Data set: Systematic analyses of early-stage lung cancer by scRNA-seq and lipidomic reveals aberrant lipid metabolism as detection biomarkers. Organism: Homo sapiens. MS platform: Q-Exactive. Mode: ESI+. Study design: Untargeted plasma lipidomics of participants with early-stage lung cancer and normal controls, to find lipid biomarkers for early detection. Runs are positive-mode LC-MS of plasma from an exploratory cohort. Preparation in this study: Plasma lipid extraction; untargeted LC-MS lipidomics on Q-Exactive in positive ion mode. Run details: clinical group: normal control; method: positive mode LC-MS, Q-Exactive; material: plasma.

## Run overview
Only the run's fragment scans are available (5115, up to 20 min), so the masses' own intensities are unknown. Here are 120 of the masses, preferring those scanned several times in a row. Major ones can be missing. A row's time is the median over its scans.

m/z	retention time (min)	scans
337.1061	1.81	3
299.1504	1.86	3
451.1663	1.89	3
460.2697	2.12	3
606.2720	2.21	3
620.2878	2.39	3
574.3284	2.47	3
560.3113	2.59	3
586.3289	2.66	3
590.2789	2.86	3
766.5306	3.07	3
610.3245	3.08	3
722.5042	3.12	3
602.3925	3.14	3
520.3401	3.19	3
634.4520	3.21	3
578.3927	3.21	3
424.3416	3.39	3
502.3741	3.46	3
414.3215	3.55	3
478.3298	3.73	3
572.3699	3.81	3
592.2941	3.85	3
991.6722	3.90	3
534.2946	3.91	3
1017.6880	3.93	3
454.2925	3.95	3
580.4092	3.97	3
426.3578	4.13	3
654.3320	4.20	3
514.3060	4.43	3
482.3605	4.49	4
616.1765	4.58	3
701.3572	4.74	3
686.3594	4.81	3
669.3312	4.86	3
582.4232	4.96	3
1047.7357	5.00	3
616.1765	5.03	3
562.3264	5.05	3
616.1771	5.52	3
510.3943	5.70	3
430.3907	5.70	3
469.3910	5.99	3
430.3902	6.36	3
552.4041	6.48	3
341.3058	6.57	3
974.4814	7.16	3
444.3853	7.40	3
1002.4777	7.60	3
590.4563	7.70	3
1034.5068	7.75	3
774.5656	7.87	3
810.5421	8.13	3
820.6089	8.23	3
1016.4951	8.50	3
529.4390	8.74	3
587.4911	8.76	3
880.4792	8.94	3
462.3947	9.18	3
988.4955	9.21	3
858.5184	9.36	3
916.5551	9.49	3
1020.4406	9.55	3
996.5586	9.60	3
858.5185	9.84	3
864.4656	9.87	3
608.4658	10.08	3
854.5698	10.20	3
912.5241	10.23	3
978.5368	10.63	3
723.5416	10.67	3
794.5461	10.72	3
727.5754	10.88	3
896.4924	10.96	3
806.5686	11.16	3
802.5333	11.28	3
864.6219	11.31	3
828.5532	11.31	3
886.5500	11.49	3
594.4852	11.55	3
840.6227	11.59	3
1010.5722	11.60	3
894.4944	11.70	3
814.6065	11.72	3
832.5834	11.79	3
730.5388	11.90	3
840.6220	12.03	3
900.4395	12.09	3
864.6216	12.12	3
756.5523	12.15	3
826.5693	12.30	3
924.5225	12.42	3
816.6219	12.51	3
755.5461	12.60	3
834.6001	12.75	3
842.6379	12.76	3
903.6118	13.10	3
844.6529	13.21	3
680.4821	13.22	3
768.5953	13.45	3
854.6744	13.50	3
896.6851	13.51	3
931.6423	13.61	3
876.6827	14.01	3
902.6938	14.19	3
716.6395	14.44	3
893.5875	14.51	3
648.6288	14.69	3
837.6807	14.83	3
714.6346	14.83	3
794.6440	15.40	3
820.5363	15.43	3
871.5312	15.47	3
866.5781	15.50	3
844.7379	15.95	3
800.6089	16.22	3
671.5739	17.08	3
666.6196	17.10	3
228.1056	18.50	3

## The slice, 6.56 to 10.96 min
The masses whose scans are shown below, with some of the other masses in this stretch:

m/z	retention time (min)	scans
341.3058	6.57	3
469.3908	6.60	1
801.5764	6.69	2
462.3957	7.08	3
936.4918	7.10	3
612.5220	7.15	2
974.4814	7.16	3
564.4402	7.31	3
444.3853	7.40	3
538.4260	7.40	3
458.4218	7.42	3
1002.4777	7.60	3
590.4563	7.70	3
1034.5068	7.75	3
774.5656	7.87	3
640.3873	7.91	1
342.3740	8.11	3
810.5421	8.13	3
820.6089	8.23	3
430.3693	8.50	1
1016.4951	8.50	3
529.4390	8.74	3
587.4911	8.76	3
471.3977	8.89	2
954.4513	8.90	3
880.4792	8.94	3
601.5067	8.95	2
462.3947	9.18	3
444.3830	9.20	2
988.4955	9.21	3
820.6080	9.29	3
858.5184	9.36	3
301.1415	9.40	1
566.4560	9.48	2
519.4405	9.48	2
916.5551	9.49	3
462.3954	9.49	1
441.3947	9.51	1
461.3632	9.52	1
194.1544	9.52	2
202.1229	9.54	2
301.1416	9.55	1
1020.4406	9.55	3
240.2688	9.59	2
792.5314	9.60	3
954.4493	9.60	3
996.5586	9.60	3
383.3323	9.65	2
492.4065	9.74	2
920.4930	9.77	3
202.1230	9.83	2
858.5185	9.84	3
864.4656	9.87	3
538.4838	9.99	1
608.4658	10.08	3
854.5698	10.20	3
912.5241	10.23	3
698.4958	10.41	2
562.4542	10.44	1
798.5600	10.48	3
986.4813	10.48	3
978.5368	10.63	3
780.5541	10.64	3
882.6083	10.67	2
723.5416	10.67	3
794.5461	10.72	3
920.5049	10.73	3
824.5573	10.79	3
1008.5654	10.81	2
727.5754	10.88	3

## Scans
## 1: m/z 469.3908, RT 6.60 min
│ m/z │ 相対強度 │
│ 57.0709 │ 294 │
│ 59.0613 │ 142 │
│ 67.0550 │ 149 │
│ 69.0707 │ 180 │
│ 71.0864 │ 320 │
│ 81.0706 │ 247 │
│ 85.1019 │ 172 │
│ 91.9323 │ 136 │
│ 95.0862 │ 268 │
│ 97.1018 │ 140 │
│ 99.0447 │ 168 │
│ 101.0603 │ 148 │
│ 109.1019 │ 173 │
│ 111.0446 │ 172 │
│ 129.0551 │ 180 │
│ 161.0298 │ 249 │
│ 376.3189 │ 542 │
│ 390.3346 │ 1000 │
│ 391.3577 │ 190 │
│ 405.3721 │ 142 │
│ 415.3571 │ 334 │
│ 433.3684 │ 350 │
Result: C28H53O5+ fits the precursor's mass; [M+H]+ of C28H52O5. Structure not assigned.
Annotated peaks: 433.3684 C28H49O3+; 415.3571 C28H47O2+; 405.3721 C27H49O2+; 391.3577 C26H47O2+; 129.0551 C6H9O3+; 111.0446 C6H7O2+; 109.1019 C8H13+; 101.0603 C5H9O2+; 99.0447 C5H7O2+; 97.1018 C7H13+; 95.0862 C7H11+; 85.1019 C6H13+; 81.0706 C6H9+; 71.0864 C5H11+; 69.0707 C5H9+; 67.0550 C5H7+; 57.0709 C4H9+

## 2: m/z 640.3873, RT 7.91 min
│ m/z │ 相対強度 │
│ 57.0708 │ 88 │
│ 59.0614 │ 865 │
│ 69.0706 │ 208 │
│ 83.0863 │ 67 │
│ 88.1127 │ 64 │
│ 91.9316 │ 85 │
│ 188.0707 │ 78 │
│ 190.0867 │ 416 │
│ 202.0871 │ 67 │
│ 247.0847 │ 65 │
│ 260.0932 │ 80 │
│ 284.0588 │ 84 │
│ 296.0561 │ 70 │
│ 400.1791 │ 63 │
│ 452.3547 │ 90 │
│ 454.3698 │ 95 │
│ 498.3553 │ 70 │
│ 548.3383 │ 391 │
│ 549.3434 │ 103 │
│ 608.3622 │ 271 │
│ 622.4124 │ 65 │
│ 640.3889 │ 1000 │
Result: Neutral losses: CH4O to 608.3622. Low-mass fragments fit 88.1127 C5H14N+, 83.0863 C6H11+, 69.0706 C5H9+, 59.0614 C2H7N2+, 57.0708 C4H9+.

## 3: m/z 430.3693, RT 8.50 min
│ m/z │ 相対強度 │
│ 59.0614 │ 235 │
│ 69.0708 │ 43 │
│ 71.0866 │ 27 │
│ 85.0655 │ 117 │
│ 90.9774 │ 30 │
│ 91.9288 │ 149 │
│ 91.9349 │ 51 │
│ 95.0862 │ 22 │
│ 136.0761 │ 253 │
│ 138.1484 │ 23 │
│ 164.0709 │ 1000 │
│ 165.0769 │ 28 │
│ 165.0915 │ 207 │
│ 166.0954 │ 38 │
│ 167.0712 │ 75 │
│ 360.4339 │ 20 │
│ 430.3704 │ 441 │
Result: Best ion formula, uncertain: C28H48NO2+. Estimated probability 0.65.
Annotated peaks: 430.3704 C28H48NO2+ (precursor); 165.0915 C10H13O2+; 164.0709 C9H10NO2+; 136.0761 C8H10NO+; 85.0655 C5H9O+; 69.0708 C5H9+

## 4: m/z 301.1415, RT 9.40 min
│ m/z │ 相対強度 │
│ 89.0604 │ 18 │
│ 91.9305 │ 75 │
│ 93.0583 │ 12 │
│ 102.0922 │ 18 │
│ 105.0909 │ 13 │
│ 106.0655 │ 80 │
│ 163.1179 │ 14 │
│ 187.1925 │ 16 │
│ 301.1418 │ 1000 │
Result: Low-mass fragments fit 106.0655 C7H8N+, 105.0909 C5H13O2+, 89.0604 C4H9O2+.

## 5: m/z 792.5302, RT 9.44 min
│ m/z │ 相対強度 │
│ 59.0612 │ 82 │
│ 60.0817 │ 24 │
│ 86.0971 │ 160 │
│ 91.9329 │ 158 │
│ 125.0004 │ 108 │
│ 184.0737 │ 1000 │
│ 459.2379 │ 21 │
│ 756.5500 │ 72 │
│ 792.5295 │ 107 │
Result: Low-mass fragments fit 86.0971 C5H12N+, 59.0612 C2H7N2+.

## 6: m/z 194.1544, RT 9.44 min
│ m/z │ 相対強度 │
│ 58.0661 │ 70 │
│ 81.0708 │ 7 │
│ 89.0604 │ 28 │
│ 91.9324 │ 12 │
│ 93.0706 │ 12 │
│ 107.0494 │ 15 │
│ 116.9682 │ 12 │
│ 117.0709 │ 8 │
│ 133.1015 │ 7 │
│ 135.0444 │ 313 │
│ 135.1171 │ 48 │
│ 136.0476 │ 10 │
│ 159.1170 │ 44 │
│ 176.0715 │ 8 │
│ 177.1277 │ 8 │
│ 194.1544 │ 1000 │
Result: Ion C12H20NO+, likely [M+H]+ of C12H19NO; structure open.

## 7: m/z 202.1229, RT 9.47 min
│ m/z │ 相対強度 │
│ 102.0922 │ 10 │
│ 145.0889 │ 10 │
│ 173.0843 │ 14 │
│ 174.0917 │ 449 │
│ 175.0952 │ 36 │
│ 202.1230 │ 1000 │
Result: [M+H]+ of C13H15NO; best candidate, uncertain: 6-ethoxy-2,4-dimethylquinoline, CCOc1ccc2nc(C)cc(C)c2c1. Estimated probability 0.66.
Chance of each structure for C13H15NO [M+H]+: 6-ethoxy-2,4-dimethylquinoline, CCOc1ccc2nc(C)cc(C)c2c1: 0.66; other: 0.34
Annotated peaks: 202.1230 C13H16NO+ (precursor); 174.0917 C11H12NO+

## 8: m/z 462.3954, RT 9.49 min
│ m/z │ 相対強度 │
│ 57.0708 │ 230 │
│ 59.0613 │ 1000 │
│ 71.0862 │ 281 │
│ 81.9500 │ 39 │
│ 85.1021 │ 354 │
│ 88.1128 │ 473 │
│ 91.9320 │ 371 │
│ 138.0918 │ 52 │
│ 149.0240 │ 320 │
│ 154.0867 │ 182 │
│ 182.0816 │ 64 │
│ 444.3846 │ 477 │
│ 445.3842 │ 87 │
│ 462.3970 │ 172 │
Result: Best ion formula, uncertain: C29H52NO3+. A better scan would help confirm this. Estimated probability 0.79.
Annotated peaks: 462.3970 C29H52NO3+ (precursor); 444.3846 C29H50NO2+; 182.0816 C9H12NO3+; 154.0867 C8H12NO2+; 149.0240 C8H5O3+; 138.0918 C8H12NO+; 88.1128 C5H14N+; 85.1021 C6H13+; 71.0862 C5H11+; 57.0708 C4H9+

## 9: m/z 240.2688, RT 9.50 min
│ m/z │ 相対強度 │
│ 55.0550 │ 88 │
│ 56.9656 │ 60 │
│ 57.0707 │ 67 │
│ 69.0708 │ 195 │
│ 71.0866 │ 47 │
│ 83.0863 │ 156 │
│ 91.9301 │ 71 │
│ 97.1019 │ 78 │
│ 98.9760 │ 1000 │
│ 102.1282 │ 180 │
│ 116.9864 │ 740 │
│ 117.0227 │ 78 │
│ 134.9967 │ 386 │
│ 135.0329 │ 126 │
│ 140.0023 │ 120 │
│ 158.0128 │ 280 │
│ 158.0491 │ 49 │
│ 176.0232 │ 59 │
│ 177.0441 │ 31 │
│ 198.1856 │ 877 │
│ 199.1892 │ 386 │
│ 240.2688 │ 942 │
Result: Ion formula C16H34N+; adduct and structure open. A better scan would help confirm this. Some main peaks are unassigned, so the spectrum may be mixed.

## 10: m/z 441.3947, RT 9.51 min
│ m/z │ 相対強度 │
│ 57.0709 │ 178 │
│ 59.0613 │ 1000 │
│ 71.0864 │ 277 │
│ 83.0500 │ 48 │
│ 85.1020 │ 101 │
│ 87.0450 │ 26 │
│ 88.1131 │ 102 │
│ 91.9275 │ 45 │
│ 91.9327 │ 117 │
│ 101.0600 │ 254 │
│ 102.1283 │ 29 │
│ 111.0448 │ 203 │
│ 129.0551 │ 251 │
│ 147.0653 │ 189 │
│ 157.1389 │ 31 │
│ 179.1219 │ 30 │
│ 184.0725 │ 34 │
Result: Ion C27H53O4+, likely [M+H]+ of C27H52O4; structure open. Estimated probability 0.90. Class: Fatty Acyls.
Chance of each structure for C27H52O4 [M+H]+: CCCCCCCCCCCCCOC(=O)CCCCC(=O)OCCCCCCCC (in silico): 0.14; other: 0.86
Annotated peaks: 147.0653 C6H11O4+; 129.0551 C6H9O3+; 111.0448 C6H7O2+; 101.0600 C5H9O2+; 85.1020 C6H13+; 83.0500 C5H7O+; 71.0864 C5H11+; 57.0709 C4H9+

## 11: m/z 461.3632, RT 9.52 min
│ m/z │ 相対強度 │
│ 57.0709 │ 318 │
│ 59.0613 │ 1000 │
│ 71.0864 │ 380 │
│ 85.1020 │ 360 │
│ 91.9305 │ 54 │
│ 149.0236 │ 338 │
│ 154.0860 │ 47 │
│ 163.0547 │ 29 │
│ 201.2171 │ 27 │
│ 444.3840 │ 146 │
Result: Ion C29H49O4+, likely [M+H]+ of C29H48O4; structure open. Estimated probability 0.84. Class: Benzene and substituted derivatives.
Chance of each structure for C29H48O4 [M+H]+: CC(C)CCCCCCCCOC(=O)c1ccccc1C(=O)OCCCCCCCC(C)C: 0.10; 1-O-decyl 2-O-undecyl benzene-1,2-dicarboxylate, CCCCCCCCCCCOC(=O)c1ccccc1C(=O)OCCCCCCCCCC: 0.08; CC(C)CCCCCCCCCCOC(=O)c1ccccc1C(=O)OCCCCCC(C)C: 0.05; 1-O-decyl 2-O-(9-methyldecyl) benzene-1,2-dicarboxylate, CCCCCCCCCCOC(=O)c1ccccc1C(=O)OCCCCCCCCC(C)C: 0.04; 2-O-(8-methylnonyl) 1-O-undecyl benzene-1,2-dicarboxylate, CCCCCCCCCCCOC(=O)c1ccccc1C(=O)OCCCCCCCC(C)C: 0.03; other: 0.70
Annotated peaks: 149.0236 C8H5O3+; 85.1020 C6H13+; 71.0864 C5H11+; 57.0709 C4H9+

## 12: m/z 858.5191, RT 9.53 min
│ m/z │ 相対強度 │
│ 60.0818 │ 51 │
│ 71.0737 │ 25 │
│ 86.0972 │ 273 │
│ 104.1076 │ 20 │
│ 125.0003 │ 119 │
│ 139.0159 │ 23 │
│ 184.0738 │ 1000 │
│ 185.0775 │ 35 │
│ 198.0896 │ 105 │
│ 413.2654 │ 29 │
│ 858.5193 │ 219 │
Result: Low-mass fragments fit 86.0972 C5H12N+, 60.0818 C3H10N+.

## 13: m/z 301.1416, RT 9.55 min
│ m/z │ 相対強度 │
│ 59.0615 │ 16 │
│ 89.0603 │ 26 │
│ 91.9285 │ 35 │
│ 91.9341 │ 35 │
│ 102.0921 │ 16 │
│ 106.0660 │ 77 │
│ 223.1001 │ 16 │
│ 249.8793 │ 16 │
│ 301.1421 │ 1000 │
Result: Low-mass fragments fit 106.0660 C7H8N+, 89.0603 C4H9O2+, 59.0615 C2H7N2+.

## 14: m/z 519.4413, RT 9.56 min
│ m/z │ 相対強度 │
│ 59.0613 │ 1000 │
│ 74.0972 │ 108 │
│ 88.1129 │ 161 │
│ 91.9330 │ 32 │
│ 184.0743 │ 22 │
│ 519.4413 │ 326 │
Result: Low-mass fragments fit 88.1129 C5H14N+, 74.0972 C4H12N+, 59.0613 C2H7N2+.

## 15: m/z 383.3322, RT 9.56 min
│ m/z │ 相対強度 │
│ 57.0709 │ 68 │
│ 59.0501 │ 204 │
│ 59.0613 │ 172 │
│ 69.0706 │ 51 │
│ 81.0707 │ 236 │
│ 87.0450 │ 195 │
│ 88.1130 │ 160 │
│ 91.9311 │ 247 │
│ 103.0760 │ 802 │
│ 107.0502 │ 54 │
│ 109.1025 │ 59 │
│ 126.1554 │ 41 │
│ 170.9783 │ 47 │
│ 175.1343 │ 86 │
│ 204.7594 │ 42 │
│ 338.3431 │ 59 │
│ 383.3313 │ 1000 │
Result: Best ion formula, uncertain: C27H43O+. The call may need more than this one scan. Some main peaks are unassigned, so the spectrum may be mixed.

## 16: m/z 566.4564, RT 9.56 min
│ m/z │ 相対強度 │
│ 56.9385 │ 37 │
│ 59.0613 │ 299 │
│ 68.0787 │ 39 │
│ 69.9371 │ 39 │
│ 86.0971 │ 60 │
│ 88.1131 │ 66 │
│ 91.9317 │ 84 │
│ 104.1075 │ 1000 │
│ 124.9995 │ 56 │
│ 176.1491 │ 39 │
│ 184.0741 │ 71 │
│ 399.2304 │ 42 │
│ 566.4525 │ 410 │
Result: Probably PC O-22:0, C30H64NO6P, as [M+H]+. Estimated probability 0.80.
Annotated peaks: 566.4525 C30H65NO6P+ (precursor); 124.9995 C2H6O4P+; 104.1075 C5H14NO+; 88.1131 C5H14N+; 86.0971 C5H12N+

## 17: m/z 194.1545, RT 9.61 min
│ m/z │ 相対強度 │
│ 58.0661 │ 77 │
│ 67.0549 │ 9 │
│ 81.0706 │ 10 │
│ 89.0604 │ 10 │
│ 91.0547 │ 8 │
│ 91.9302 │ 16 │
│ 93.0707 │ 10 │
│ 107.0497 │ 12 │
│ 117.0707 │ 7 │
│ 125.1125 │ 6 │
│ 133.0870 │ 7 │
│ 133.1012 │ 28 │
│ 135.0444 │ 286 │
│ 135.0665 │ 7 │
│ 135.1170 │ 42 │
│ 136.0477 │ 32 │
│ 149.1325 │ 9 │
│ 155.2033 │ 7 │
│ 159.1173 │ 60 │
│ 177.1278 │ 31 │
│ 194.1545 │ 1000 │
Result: Ion C12H20NO+, likely [M+H]+ of C12H19NO; structure open.

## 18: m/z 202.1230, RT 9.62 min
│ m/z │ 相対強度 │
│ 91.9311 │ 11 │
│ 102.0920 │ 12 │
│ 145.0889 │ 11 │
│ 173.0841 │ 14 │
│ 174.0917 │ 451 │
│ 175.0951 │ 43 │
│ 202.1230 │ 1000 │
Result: [M+H]+ of C13H15NO; best candidate, uncertain: 6-ethoxy-2,4-dimethylquinoline, CCOc1ccc2nc(C)cc(C)c2c1. Estimated probability 0.66.
Chance of each structure for C13H15NO [M+H]+: 6-ethoxy-2,4-dimethylquinoline, CCOc1ccc2nc(C)cc(C)c2c1: 0.66; other: 0.34
Annotated peaks: 202.1230 C13H16NO+ (precursor); 174.0917 C11H12NO+

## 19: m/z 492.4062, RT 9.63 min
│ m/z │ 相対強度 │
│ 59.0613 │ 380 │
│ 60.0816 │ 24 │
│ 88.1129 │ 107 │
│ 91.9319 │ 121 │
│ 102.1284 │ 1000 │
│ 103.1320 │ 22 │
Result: Best ion formula, uncertain: C30H54NO4+. Estimated probability 0.65.
Annotated peaks: 102.1284 C6H16N+; 88.1129 C5H14N+

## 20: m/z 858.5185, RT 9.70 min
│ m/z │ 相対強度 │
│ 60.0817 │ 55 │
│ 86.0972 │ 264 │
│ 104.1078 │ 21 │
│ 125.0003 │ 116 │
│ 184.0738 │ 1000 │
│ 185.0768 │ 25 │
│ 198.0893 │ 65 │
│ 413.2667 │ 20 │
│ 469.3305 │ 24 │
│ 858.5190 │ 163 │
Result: Low-mass fragments fit 86.0972 C5H12N+, 60.0817 C3H10N+.

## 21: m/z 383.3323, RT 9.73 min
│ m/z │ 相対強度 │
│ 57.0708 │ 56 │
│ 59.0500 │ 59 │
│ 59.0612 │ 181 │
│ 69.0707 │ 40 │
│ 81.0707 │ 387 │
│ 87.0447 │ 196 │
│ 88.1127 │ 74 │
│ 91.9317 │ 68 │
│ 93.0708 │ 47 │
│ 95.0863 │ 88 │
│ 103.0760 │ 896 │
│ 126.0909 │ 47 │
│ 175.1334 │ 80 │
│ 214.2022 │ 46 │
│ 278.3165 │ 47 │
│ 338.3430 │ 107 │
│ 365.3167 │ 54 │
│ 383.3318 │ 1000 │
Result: Best ion formula, uncertain: C27H43O+. A better scan would help confirm this.

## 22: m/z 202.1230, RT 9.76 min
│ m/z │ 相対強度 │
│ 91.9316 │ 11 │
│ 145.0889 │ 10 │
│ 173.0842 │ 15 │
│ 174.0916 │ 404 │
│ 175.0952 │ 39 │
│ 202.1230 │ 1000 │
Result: [M+H]+ of C13H15NO; best candidate, uncertain: 6-ethoxy-2,4-dimethylquinoline, CCOc1ccc2nc(C)cc(C)c2c1. Estimated probability 0.66.
Chance of each structure for C13H15NO [M+H]+: 6-ethoxy-2,4-dimethylquinoline, CCOc1ccc2nc(C)cc(C)c2c1: 0.66; other: 0.34
Annotated peaks: 202.1230 C13H16NO+ (precursor); 174.0916 C11H12NO+

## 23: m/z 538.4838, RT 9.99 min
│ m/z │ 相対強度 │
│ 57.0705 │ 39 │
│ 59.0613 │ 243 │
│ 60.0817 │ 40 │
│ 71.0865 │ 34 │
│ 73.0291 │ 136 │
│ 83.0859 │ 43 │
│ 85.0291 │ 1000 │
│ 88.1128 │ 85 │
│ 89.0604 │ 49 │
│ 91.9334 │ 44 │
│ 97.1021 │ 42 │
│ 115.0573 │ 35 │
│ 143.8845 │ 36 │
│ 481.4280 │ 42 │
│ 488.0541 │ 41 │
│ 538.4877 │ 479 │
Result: Ion formula C33H64NO4+; adduct and structure open. Estimated probability 0.99. Class: Fatty Acyls.
Annotated peaks: 538.4877 C33H64NO4+ (precursor); 481.4280 C30H57O4+; 97.1021 C7H13+; 88.1128 C5H14N+; 85.0291 C4H5O2+; 83.0859 C6H11+; 73.0291 C3H5O2+

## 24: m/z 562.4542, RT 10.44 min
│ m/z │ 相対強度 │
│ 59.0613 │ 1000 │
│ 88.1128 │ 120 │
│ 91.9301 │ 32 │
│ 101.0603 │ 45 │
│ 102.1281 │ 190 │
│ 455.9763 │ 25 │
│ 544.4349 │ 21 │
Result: Low-mass fragments fit 102.1281 C6H16N+, 88.1128 C5H14N+, 59.0613 C2H7N2+.

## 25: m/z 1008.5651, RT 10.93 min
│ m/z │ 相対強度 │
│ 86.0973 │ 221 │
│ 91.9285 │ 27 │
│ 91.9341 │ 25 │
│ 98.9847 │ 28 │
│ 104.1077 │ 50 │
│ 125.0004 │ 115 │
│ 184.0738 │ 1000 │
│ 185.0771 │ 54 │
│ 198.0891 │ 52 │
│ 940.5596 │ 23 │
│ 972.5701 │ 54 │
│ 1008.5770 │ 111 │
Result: Low-mass fragments fit 104.1077 C5H14NO+, 86.0973 C5H12N+.

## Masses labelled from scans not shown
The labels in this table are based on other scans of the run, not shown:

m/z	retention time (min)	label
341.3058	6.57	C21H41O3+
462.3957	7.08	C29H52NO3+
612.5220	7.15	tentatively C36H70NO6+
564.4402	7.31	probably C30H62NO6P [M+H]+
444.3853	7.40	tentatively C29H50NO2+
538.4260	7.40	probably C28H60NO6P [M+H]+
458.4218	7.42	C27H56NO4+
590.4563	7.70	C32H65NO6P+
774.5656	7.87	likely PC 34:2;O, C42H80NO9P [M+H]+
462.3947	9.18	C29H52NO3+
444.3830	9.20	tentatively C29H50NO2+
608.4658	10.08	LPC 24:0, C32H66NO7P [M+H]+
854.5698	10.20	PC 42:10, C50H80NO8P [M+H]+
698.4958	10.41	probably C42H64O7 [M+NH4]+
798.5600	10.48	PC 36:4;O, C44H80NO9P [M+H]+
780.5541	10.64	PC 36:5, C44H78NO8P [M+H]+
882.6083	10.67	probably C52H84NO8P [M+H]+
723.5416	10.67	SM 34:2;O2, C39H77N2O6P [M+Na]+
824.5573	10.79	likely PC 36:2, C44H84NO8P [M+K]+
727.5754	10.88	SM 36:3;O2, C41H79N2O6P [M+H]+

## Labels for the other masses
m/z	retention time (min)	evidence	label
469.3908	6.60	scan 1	probably C28H52O5 [M+H]+
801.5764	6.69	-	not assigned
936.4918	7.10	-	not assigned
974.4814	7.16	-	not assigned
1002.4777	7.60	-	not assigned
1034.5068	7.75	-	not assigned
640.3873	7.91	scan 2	not assigned
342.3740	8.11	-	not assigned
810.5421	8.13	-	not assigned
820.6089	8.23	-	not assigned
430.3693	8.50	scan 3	tentatively C28H48NO2+
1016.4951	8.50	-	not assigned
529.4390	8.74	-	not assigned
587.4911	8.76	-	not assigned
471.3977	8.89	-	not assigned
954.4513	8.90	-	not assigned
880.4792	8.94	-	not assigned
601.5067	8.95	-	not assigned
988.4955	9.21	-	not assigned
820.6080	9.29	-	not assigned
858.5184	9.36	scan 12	not assigned
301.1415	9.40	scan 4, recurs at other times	not assigned (perhaps background, or a peak's tail)
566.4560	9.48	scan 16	likely PC O-22:0, C30H64NO6P [M+H]+
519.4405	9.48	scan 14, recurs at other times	not assigned (perhaps background, or a peak's tail)
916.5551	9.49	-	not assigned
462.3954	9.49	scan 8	tentatively C29H52NO3+
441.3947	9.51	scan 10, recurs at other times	probably C27H52O4 [M+H]+ (perhaps background, or a peak's tail)
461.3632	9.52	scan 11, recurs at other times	probably C29H48O4 [M+H]+ (perhaps background, or a peak's tail)
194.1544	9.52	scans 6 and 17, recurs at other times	probably C12H19NO [M+H]+ (perhaps background, or a peak's tail)
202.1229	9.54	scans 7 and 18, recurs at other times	tentatively 6-ethoxy-2,4-dimethylquinoline, C13H15NO [M+H]+ (perhaps background, or a peak's tail)
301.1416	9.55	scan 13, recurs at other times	not assigned (perhaps background, or a peak's tail)
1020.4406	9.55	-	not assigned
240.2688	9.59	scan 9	probably C16H34N+ (the spectrum may be mixed)
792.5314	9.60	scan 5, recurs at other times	not assigned (perhaps background, or a peak's tail)
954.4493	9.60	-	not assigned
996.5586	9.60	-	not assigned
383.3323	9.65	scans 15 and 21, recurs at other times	tentatively C27H43O+ (the spectrum may be mixed) (perhaps background, or a peak's tail)
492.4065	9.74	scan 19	tentatively C30H54NO4+
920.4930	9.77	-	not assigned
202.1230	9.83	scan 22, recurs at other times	tentatively 6-ethoxy-2,4-dimethylquinoline, C13H15NO [M+H]+ (perhaps background, or a peak's tail)
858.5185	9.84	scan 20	not assigned
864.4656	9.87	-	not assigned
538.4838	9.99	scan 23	C33H64NO4+
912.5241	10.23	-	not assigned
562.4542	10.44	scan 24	not assigned
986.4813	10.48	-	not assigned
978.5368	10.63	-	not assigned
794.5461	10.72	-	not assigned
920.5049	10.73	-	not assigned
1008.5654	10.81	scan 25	not assigned